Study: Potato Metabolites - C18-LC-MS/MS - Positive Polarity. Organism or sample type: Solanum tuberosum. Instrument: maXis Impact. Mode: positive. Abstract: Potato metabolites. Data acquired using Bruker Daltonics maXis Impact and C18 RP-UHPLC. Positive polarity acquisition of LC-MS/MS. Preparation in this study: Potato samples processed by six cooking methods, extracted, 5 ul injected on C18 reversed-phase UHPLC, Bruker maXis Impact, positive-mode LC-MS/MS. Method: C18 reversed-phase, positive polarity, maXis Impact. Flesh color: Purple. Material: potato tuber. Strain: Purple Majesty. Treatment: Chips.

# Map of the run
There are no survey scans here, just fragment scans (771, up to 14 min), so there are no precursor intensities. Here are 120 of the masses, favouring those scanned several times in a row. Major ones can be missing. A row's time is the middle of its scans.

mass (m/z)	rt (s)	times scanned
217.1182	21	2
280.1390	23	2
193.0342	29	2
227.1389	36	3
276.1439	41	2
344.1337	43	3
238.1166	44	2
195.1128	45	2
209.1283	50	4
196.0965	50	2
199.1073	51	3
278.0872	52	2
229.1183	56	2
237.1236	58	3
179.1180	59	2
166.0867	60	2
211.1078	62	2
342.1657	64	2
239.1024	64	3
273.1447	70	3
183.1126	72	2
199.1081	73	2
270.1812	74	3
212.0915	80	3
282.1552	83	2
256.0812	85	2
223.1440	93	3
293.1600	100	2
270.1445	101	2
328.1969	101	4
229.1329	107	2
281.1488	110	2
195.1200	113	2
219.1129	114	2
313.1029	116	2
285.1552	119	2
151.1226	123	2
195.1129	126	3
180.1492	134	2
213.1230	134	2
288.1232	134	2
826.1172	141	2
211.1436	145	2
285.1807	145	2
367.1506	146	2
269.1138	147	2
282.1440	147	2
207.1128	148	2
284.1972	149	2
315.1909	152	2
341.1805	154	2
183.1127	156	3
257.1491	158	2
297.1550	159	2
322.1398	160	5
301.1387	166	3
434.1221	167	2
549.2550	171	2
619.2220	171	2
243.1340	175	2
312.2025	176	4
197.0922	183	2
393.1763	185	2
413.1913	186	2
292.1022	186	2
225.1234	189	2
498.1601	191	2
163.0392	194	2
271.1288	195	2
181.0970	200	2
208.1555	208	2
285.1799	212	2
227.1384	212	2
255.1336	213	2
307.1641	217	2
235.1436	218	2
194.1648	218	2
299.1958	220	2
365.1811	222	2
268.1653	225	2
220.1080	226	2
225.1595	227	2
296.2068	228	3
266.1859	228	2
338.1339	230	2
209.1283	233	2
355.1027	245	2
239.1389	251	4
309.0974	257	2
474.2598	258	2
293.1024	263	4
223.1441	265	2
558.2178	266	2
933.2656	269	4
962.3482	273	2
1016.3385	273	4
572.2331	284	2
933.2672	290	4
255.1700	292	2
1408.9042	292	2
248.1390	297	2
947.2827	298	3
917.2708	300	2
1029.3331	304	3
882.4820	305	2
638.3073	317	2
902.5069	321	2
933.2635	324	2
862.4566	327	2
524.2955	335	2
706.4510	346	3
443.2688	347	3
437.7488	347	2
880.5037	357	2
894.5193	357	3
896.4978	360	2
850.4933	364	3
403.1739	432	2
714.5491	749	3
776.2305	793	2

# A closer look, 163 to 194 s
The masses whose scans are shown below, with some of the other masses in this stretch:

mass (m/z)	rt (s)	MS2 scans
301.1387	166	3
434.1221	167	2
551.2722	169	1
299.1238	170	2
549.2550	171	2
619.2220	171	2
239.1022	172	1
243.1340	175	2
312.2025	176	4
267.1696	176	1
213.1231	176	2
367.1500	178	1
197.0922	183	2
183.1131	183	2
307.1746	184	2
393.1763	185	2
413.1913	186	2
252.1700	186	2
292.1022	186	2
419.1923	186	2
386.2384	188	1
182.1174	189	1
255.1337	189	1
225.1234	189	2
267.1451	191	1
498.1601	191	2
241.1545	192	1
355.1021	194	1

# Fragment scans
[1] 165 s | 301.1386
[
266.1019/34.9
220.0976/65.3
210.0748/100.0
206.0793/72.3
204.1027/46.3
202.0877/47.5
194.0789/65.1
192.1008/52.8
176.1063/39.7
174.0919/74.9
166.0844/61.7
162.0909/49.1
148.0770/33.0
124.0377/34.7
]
The ion is C13H21N2O6+.
Peak formulas, by exact mass:
  m/z 162.0909 C10H12NO+
  m/z 174.0919 C11H12NO+
  m/z 176.1063 C11H14NO+
  m/z 192.1008 C11H14NO2+
  m/z 204.1027 C12H14NO2+
  m/z 210.0748 C10H12NO4+ (C3H9NO2 lost)
  m/z 220.0976 C12H14NO3+
  m/z 266.1019 C13H16NO5+ (H2O + NH3 lost)

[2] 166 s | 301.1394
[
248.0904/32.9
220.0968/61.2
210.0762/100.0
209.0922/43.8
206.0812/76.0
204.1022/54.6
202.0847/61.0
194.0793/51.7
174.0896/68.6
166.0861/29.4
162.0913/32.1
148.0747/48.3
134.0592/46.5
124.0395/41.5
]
The ion is C13H21N2O6+.
Peak formulas, by exact mass:
  m/z 124.0395 C6H6NO2+
  m/z 134.0592 C8H8NO+
  m/z 148.0747 C9H10NO+
  m/z 162.0913 C10H12NO+
  m/z 166.0861 C9H12NO2+
  m/z 202.0847 C12H12NO2+
  m/z 204.1022 C12H14NO2+
  m/z 206.0812 C11H12NO3+
  m/z 209.0922 C10H13N2O3+ (C3H8O3 lost)
  m/z 210.0762 C10H12NO4+ (C3H9NO2 lost)
  m/z 220.0968 C12H14NO3+
  m/z 248.0904 C13H14NO4+ (2 H2O + NH3 lost)

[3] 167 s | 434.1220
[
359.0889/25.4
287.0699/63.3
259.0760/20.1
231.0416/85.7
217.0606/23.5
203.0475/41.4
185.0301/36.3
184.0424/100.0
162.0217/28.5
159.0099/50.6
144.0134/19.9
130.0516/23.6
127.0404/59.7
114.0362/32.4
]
C16H24N3O9S+; most likely C16H23N3O9S as [M+H]+. No structure assigned.
Peak formulas, by exact mass:
  m/z 114.0362 C5H8NS+
  m/z 127.0404 C9H5N+•
  m/z 130.0516 C8H6N2+•
  m/z 162.0217 C5H8NO3S+
  m/z 184.0424 C8H10NO2S+
  m/z 185.0301 C4H9O8+
  m/z 217.0606 C11H9N2O3+
  m/z 231.0416 C8H11N2O4S+
  m/z 287.0699 C11H15N2O5S+
  m/z 359.0889 C14H19N2O7S+ (C2H5NO2 lost)

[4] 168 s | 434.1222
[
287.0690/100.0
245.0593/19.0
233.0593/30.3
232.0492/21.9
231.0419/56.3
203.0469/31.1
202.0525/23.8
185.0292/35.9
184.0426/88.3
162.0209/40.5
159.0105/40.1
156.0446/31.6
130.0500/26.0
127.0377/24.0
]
C16H24N3O9S+; most likely C16H23N3O9S as [M+H]+. No structure assigned.
Peak formulas, by exact mass:
  m/z 130.0500 C5H8NO3+
  m/z 159.0105 C6H7O3S+
  m/z 184.0426 C8H10NO2S+
  m/z 185.0292 C4H9O8+
  m/z 202.0525 C8H12NO3S+
  m/z 203.0469 C7H11N2O3S+
  m/z 231.0419 C8H11N2O4S+
  m/z 245.0593 C9H13N2O4S+
  m/z 287.0690 C11H15N2O5S+

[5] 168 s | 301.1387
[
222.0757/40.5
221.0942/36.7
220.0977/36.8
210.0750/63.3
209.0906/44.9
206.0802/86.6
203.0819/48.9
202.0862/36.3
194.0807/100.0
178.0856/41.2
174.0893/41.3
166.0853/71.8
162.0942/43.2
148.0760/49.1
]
The ion is C13H21N2O6+. This scan alone may not settle the call.
Peak formulas, by exact mass:
  m/z 148.0760 C9H10NO+
  m/z 166.0853 C9H12NO2+
  m/z 178.0856 C10H12NO2+
  m/z 194.0807 C10H12NO3+
  m/z 202.0862 C12H12NO2+
  m/z 203.0819 C11H11N2O2+
  m/z 206.0802 C11H12NO3+
  m/z 209.0906 C10H13N2O3+ (C3H8O3 lost)
  m/z 210.0750 C10H12NO4+ (C3H9NO2 lost)
  m/z 220.0977 C12H14NO3+
  m/z 222.0757 C11H12NO4+

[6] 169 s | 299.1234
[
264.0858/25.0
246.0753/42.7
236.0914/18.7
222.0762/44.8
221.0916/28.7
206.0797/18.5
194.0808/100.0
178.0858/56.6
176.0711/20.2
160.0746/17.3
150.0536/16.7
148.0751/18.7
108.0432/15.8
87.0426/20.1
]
Tentative composition C13H19N2O6+.
Peak formulas, by exact mass:
  m/z 108.0432 C6H6NO+
  m/z 148.0751 C9H10NO+
  m/z 150.0536 C8H8NO2+
  m/z 160.0746 C10H10NO+
  m/z 176.0711 C10H10NO2+
  m/z 178.0858 C10H12NO2+
  m/z 194.0808 C10H12NO3+
  m/z 206.0797 C11H12NO3+ (C2H7NO3 lost)
  m/z 221.0916 C11H13N2O3+ (C2H6O3 lost)
  m/z 222.0762 C11H12NO4+ (C2H7NO2 lost)
  m/z 236.0914 C12H14NO4+ (CH5NO2 lost)
  m/z 246.0753 C13H12NO4+ (2 H2O + NH3 lost)
  m/z 264.0858 C13H14NO5+ (H2O + NH3 lost)

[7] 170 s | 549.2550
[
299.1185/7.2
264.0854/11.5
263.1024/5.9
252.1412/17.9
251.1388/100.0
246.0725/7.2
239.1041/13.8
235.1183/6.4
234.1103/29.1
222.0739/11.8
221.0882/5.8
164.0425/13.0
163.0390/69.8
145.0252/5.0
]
C26H37N4O9+; most likely C26H36N4O9 as [M+H]+. No structure assigned.
Peak formulas, by exact mass:
  m/z 145.0252 C4H5N2O4+
  m/z 163.0390 C9H7O3+
  m/z 221.0882 C6H13N4O5+
  m/z 239.1041 C11H15N2O4+
  m/z 246.0725 C8H12N3O6+
  m/z 251.1388 C13H19N2O3+
  m/z 263.1024 C13H15N2O4+
  m/z 264.0854 C13H14NO5+

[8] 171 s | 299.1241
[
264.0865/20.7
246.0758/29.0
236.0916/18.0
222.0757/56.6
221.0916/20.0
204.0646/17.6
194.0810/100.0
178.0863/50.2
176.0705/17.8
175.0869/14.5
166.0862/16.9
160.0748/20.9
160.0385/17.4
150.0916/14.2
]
Tentative composition C13H19N2O6+.
Peak formulas, by exact mass:
  m/z 150.0916 C9H12NO+
  m/z 160.0385 C9H6NO2+
  m/z 160.0748 C10H10NO+
  m/z 166.0862 C9H12NO2+
  m/z 175.0869 C10H11N2O+
  m/z 176.0705 C10H10NO2+
  m/z 178.0863 C10H12NO2+
  m/z 194.0810 C10H12NO3+
  m/z 204.0646 C11H10NO3+
  m/z 221.0916 C11H13N2O3+ (C2H6O3 lost)
  m/z 222.0757 C11H12NO4+ (C2H7NO2 lost)
  m/z 236.0916 C12H14NO4+ (CH5NO2 lost)
  m/z 246.0758 C13H12NO4+ (2 H2O + NH3 lost)
  m/z 264.0865 C13H14NO5+ (H2O + NH3 lost)

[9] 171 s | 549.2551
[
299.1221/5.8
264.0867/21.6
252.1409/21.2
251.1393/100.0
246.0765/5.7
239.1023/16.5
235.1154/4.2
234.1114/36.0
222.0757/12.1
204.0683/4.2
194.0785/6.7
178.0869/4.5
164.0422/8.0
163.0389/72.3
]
C26H37N4O9+; most likely C26H36N4O9 as [M+H]+. No structure assigned.
Peak formulas, by exact mass:
  m/z 163.0389 C9H7O3+
  m/z 178.0869 C10H12NO2+
  m/z 222.0757 C11H12NO4+
  m/z 234.1114 C13H16NO3+
  m/z 239.1023 C11H15N2O4+
  m/z 246.0765 C13H12NO4+
  m/z 251.1393 C13H19N2O3+
  m/z 264.0867 C13H14NO5+
  m/z 299.1221 C13H19N2O6+

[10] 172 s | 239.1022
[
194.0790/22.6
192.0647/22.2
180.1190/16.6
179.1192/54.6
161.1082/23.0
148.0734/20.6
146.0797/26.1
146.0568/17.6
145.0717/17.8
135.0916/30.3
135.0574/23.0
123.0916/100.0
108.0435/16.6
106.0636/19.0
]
Tentative composition C11H15N2O4+.

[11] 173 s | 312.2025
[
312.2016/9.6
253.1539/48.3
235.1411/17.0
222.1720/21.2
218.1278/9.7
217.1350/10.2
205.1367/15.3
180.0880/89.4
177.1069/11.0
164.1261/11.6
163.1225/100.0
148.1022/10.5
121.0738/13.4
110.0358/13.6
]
Candidate ion formulas, none certain: C14H26N5O3+ 0.89. If right, neutral C14H25N5O3, [M+H]+. Under C14H26N5O3+: assigned ions: 253.1539 C13H21N2O3+, 222.1720 C11H20N5+, 218.1278 C12H16N3O+, 217.1350 C13H17N2O+, 180.0880 C7H10N5O+, 163.1225 C10H15N2+. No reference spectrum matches.

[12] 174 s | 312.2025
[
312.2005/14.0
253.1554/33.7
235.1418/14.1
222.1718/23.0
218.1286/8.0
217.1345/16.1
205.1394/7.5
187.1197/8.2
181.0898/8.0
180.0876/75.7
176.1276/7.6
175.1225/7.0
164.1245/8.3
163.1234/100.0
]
No formula scored well. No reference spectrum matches.

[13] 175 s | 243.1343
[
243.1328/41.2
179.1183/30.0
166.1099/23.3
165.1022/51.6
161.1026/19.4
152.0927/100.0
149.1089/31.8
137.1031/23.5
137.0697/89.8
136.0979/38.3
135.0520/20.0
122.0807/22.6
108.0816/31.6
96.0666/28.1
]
C11H19N2O4+; most likely C11H18N2O4 as [M+H]+. No structure assigned. This scan alone may not settle the call.
Peak formulas, by exact mass:
  m/z 108.0816 C7H10N+
  m/z 122.0807 C4H12NO3+
  m/z 136.0979 C5H14NO3+
  m/z 137.0697 C7H9N2O+
  m/z 152.0927 C5H14NO4+ (C6H5N lost)
  m/z 165.1022 C9H13N2O+ (C2H6O3 lost)
  m/z 166.1099 C9H14N2O+•
  m/z 179.1183 C10H15N2O+ (CH2O2 + H2O lost)
  m/z 243.1328 C11H19N2O4+ (precursor)

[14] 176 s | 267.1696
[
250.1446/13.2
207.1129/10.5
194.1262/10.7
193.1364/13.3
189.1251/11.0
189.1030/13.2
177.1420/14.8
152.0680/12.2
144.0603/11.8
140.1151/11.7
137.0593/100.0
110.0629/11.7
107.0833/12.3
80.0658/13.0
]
Candidate ion formulas, none certain: C14H23N2O3+ 0.83. If right, neutral C14H22N2O3, [M+H]+. Under C14H23N2O3+: assigned ions: 250.1446 C14H20NO3+, 207.1129 C11H15N2O2+, 189.1030 C11H13N2O+, 137.0593 C8H9O2+. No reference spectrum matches.

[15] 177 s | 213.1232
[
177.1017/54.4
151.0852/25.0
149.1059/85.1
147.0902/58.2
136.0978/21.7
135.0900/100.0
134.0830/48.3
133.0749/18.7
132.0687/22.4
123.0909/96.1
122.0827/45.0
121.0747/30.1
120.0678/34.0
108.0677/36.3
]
C10H17N2O3+; most likely C10H16N2O3 as [M+H]+. No structure assigned.
Ranked candidates for C10H16N2O3 [M+H]+:
  4-(5,6-dimethylpyrazin-2-yl)butane-1,2,3-triol, Cc1ncc(CC(O)C(O)CO)nc1C (0.13)
  Cc1cnc(C)c(CC(O)C(O)CO)n1 (in silico) (0.06)
  Cc1cnc(CC(O)C(O)CO)c(C)n1 (in silico) (0.03)
  other (0.78)
Peak formulas, by exact mass:
  m/z 108.0677 C6H8N2+•
  m/z 120.0678 C7H8N2+•
  m/z 121.0747 C7H9N2+ (C3H8O3 lost)
  m/z 122.0827 C7H10N2+•
  m/z 123.0909 C7H11N2+ (C3H6O3 lost)
  m/z 132.0687 C8H8N2+•
  m/z 133.0749 C8H9N2+
  m/z 134.0830 C8H10N2+•
  m/z 136.0978 C5H14NO3+ (C5H3N lost)
  m/z 177.1017 C10H13N2O+ (2 H2O lost)

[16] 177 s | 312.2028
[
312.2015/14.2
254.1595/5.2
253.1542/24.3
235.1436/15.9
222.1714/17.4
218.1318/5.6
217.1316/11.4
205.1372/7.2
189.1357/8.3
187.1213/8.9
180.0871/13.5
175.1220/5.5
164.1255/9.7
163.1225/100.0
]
Level 4: C14H25N5O3 | [M+H]+.
Peak formulas, by exact mass:
  m/z 163.1225 C10H15N2+
  m/z 175.1220 C11H15N2+
  m/z 180.0871 C7H10N5O+
  m/z 217.1316 C11H15N5+•
  m/z 222.1714 C11H20N5+ (C3H6O3 lost)
  m/z 235.1436 C13H19N2O2+ (CH7N3O lost)
  m/z 253.1542 C13H21N2O3+ (CH5N3 lost)
  m/z 312.2015 C14H26N5O3+ (precursor)

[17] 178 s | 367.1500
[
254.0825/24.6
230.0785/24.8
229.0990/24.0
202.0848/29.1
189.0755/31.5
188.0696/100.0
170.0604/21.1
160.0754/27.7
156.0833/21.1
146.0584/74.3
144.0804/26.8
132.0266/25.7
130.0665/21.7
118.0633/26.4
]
C17H23N2O7+; most likely C17H22N2O7 as [M+H]+. No structure assigned.
Ranked candidates for C17H22N2O7 [M+H]+:
  1-beta-D-Glucopyranosyl-L-tryptophan, NC(Cc1cn(C2OC(CO)C(O)C(O)C2O)c2ccccc12)C(=O)O (0.43)
  other (0.57)
Peak formulas, by exact mass:
  m/z 144.0804 C10H10N+
  m/z 160.0754 C10H10NO+
  m/z 170.0604 C11H8NO+
  m/z 188.0696 C11H10NO2+
  m/z 202.0848 C12H12NO2+
  m/z 230.0785 C10H14O6+•
  m/z 254.0825 C15H12NO3+

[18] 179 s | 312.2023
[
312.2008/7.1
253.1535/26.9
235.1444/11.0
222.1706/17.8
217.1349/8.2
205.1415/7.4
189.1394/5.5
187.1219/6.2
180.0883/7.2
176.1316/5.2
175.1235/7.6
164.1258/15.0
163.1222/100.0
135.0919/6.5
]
No formula scored well. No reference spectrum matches.

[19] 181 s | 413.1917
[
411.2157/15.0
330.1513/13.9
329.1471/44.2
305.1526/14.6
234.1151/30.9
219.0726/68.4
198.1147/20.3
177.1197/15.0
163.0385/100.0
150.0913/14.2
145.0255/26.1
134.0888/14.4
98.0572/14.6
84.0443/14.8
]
C19H29N2O8+; most likely C19H28N2O8 as [M+H]+. No structure assigned. This scan alone may not settle the call.
Ranked candidates for C19H28N2O8 [M+H]+:
  O=C(C=Cc1ccc(O)c(O)c1)NCCCCNCC(=O)C(O)C(O)C(O)CO (in silico) (0.15)
  other (0.85)
Peak formulas, by exact mass:
  m/z 84.0443 C4H6NO+
  m/z 150.0913 C9H12NO+
  m/z 163.0385 C9H7O3+
  m/z 198.1147 C13H14N2+•
  m/z 234.1151 C16H14N2+•

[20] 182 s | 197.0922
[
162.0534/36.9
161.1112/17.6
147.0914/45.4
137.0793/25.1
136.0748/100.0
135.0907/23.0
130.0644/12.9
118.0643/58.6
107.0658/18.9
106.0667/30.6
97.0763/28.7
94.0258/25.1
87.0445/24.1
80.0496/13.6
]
The ion is C9H13N2O3+.

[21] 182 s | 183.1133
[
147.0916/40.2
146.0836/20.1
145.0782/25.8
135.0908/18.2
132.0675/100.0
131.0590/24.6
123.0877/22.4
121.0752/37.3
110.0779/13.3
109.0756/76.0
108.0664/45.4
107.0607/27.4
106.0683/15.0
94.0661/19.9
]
C9H15N2O2+; most likely C9H14N2O2 as [M+H]+. No structure assigned.
Peak formulas, by exact mass:
  m/z 94.0661 C6H8N+ (C3H7NO2 lost)
  m/z 107.0607 C6H7N2+ (C3H8O2 lost)
  m/z 109.0756 C6H9N2+ (C3H6O2 lost)
  m/z 121.0752 C7H9N2+ (C2H6O2 lost)
  m/z 131.0590 C8H7N2+
  m/z 132.0675 C8H8N2+•
  m/z 135.0908 C8H11N2+ (CH4O2 lost)
  m/z 146.0836 C9H10N2+•
  m/z 147.0916 C9H11N2+ (2 H2O lost)

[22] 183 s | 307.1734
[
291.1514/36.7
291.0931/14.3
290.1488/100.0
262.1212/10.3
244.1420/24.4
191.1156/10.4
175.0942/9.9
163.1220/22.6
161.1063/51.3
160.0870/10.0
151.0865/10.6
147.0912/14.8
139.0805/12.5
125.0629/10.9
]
No formula scored well. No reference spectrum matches.

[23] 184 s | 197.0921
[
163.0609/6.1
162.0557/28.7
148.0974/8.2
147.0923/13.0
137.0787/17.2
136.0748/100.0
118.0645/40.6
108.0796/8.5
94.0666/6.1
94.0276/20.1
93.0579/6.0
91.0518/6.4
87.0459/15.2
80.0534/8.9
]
The ion is C9H13N2O3+.
Peak formulas, by exact mass:
  m/z 94.0276 C5H4NO+
  m/z 108.0796 C7H10N+ (C2H3NO3 lost)
  m/z 118.0645 C8H8N+ (CH5NO3 lost)
  m/z 136.0748 C8H10NO+ (CH3NO2 lost)
  m/z 162.0557 C9H8NO2+ (H2O + NH3 lost)

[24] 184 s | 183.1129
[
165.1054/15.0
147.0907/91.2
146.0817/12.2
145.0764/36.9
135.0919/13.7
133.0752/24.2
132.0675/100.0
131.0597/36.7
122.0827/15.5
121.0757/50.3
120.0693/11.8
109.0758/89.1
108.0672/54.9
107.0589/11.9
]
C9H15N2O2+; most likely C9H14N2O2 as [M+H]+. No structure assigned.
Peak formulas, by exact mass:
  m/z 108.0672 C6H8N2+•
  m/z 109.0758 C6H9N2+ (C3H6O2 lost)
  m/z 120.0693 C7H8N2+•
  m/z 121.0757 C7H9N2+ (C2H6O2 lost)
  m/z 122.0827 C7H10N2+•
  m/z 131.0597 C8H7N2+
  m/z 132.0675 C8H8N2+•
  m/z 133.0752 C8H9N2+
  m/z 135.0919 C8H11N2+ (CH4O2 lost)
  m/z 147.0907 C9H11N2+ (2 H2O lost)

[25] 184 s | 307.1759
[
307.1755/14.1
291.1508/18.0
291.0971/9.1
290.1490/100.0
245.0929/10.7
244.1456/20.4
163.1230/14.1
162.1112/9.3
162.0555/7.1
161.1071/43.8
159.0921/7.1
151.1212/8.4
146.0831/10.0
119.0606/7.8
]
Tentative composition C15H23N4O3+.
Peak formulas, by exact mass:
  m/z 119.0606 C7H7N2+
  m/z 146.0831 C9H10N2+•
  m/z 159.0921 C10H11N2+
  m/z 161.1071 C10H13N2+
  m/z 162.0555 C9H8NO2+
  m/z 163.1230 C10H15N2+
  m/z 244.1456 C14H18N3O+ (CH5NO2 lost)
  m/z 290.1490 C15H20N3O3+ (NH3 lost)
  m/z 307.1755 C15H23N4O3+ (precursor)

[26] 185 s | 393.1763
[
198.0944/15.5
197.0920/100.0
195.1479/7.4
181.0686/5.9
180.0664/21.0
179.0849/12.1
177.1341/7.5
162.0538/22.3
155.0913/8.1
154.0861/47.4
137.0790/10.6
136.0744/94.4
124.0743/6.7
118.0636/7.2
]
Tentative composition C18H25N4O6+.
Peak formulas, by exact mass:
  m/z 154.0861 C8H12NO2+
  m/z 162.0538 C9H8NO2+
  m/z 177.1341 C6H17N4O2+
  m/z 179.0849 C14H11+
  m/z 180.0664 C9H10NO3+
  m/z 195.1479 C11H19N2O+
  m/z 197.0920 C9H13N2O3+

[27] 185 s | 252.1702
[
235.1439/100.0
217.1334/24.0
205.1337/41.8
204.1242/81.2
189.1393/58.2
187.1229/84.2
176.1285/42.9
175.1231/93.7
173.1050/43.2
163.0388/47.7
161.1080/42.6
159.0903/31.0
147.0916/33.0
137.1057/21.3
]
Losses from the precursor: NH3 to 235.1439, H2O + NH3 to 217.1334, C3H9NO2 to 161.1080. Candidate ion formulas, none certain: C13H22N3O2+ 0.78. If right, neutral C13H21N3O2, [M+H]+. Under C13H22N3O2+: assigned ions: 235.1439 C13H19N2O2+, 217.1334 C13H17N2O+, 205.1337 C12H17N2O+, 189.1393 C12H17N2+, 187.1229 C12H15N2+, 175.1231 C11H15N2+, 161.1080 C10H13N2+, 159.0903 C10H11N2+, 147.0916 C9H11N2+. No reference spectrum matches.

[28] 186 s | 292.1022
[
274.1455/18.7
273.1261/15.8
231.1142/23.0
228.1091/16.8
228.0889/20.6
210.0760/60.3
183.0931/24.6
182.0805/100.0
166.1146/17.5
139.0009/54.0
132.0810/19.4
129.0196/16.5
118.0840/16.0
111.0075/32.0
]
Tentative composition C11H18NO8+.

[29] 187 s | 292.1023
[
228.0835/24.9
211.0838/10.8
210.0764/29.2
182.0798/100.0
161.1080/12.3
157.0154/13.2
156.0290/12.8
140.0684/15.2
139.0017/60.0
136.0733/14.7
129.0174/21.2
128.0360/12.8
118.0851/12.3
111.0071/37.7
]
C11H18NO8+; most likely C11H17NO8 as [M+H]+. No structure assigned. This scan alone may not settle the call.
Ranked candidates for C11H17NO8 [M+H]+:
  CC(C)C(NC(=O)CC(O)(CC(=O)O)C(=O)O)C(=O)O (in silico) (0.08)
  CC(C)C(NC(=O)C(O)(CC(=O)O)CC(=O)O)C(=O)O (in silico) (0.06)
  other (0.86)
Peak formulas, by exact mass:
  m/z 111.0071 C5H3O3+
  m/z 118.0851 C5H12NO2+
  m/z 129.0174 C5H5O4+
  m/z 156.0290 C6H6NO4+
  m/z 182.0798 C9H12NO3+
  m/z 210.0764 C10H12NO4+
  m/z 211.0838 C10H13NO4+•

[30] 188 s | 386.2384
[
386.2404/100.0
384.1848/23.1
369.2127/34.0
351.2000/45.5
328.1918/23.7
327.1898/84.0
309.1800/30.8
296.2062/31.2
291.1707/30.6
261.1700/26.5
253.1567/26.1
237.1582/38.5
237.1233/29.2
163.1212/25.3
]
Losses from the precursor: NH3 to 369.2127, H2O + NH3 to 351.2000. No formula scored well. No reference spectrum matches.

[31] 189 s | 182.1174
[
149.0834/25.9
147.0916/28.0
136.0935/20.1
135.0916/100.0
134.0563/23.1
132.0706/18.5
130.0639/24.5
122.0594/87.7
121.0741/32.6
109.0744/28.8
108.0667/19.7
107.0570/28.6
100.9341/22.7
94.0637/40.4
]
C10H16NO2+; most likely C10H15NO2 as [M+H]+. No structure assigned. Some main peaks are unassigned, so the spectrum may be mixed.

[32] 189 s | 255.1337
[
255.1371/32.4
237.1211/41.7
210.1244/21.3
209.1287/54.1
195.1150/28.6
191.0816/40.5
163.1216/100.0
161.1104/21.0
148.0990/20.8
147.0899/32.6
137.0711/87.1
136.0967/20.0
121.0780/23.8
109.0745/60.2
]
C12H19N2O4+; most likely C12H18N2O4 as [M+H]+. No structure assigned.

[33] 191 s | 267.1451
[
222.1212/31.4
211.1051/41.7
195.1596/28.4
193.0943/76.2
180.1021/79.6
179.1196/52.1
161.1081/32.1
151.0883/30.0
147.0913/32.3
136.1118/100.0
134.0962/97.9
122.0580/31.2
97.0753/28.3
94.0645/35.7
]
Low-mass fragments fit 147.0913 C9H11N2+, 136.1118 C9H14N+, 134.0962 C9H12N+. No formula scored well. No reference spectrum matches.

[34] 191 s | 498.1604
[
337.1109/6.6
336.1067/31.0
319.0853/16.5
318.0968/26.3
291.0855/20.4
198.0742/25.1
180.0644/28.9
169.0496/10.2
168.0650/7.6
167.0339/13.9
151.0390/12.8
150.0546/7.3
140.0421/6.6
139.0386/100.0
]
C22H28NO12+; most likely C22H27NO12 as [M+H]+. No structure assigned.
Peak formulas, by exact mass:
  m/z 139.0386 C7H7O3+
  m/z 150.0546 C8H8NO2+
  m/z 151.0390 C8H7O3+
  m/z 167.0339 C8H7O4+
  m/z 168.0650 C8H10NO3+
  m/z 169.0496 C8H9O4+
  m/z 180.0644 C9H10NO3+
  m/z 291.0855 C15H15O6+
  m/z 318.0968 C16H16NO6+
  m/z 319.0853 C9H19O12+
  m/z 336.1067 C16H18NO7+

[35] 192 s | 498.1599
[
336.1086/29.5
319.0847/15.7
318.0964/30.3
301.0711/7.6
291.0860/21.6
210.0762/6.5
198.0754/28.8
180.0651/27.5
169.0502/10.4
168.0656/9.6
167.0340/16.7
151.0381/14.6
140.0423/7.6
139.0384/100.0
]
C22H28NO12+; most likely C22H27NO12 as [M+H]+. No structure assigned.
Peak formulas, by exact mass:
  m/z 139.0384 C7H7O3+
  m/z 151.0381 C8H7O3+
  m/z 167.0340 C8H7O4+
  m/z 168.0656 C8H10NO3+
  m/z 169.0502 C8H9O4+
  m/z 180.0651 C9H10NO3+
  m/z 198.0754 C9H12NO4+
  m/z 210.0762 C10H12NO4+
  m/z 291.0860 C15H15O6+
  m/z 301.0711 C16H13O6+
  m/z 318.0964 C16H16NO6+
  m/z 319.0847 C9H19O12+
  m/z 336.1086 C16H18NO7+

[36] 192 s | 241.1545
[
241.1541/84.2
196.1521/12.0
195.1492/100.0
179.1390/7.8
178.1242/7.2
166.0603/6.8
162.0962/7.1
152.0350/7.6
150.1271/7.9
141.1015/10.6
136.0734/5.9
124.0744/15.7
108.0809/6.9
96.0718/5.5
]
C12H21N2O3+; most likely C12H20N2O3 as [M+H]+. No structure assigned.
Peak formulas, by exact mass:
  m/z 108.0809 C7H10N+
  m/z 124.0744 C7H10NO+
  m/z 141.1015 C7H13N2O+
  m/z 150.1271 C10H16N+ (C2H5NO3 lost)
  m/z 195.1492 C11H19N2O+ (CH2O2 lost)
  m/z 241.1541 C12H21N2O3+ (precursor)

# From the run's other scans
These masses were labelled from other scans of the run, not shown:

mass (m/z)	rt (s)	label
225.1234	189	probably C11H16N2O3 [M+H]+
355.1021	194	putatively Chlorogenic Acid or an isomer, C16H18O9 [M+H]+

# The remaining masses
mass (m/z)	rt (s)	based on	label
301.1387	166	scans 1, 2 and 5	C13H21N2O6+
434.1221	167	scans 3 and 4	probably C16H23N3O9S [M+H]+
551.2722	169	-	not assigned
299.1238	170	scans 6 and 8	tentatively C13H19N2O6+
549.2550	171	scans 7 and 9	probably C26H36N4O9 [M+H]+
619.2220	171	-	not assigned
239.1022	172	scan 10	tentatively C11H15N2O4+
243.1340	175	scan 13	probably C11H18N2O4 [M+H]+
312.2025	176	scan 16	probably C14H25N5O3 [M+H]+
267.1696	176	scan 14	not assigned
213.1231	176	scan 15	probably C10H16N2O3 [M+H]+
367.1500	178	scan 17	probably C17H22N2O7 [M+H]+
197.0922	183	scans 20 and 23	probably C9H13N2O3+
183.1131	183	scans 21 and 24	probably C9H14N2O2 [M+H]+
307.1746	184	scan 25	tentatively C15H23N4O3+
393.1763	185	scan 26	tentatively C18H25N4O6+
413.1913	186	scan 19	probably C19H28N2O8 [M+H]+
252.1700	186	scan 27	not assigned
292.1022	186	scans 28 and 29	probably C11H17NO8 [M+H]+
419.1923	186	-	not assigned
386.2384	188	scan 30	not assigned
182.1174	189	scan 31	probably C10H15NO2 [M+H]+ (the spectrum may be mixed)
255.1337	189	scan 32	probably C12H18N2O4 [M+H]+
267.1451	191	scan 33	not assigned
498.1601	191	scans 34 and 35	probably C22H27NO12 [M+H]+
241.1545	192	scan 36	probably C12H20N2O3 [M+H]+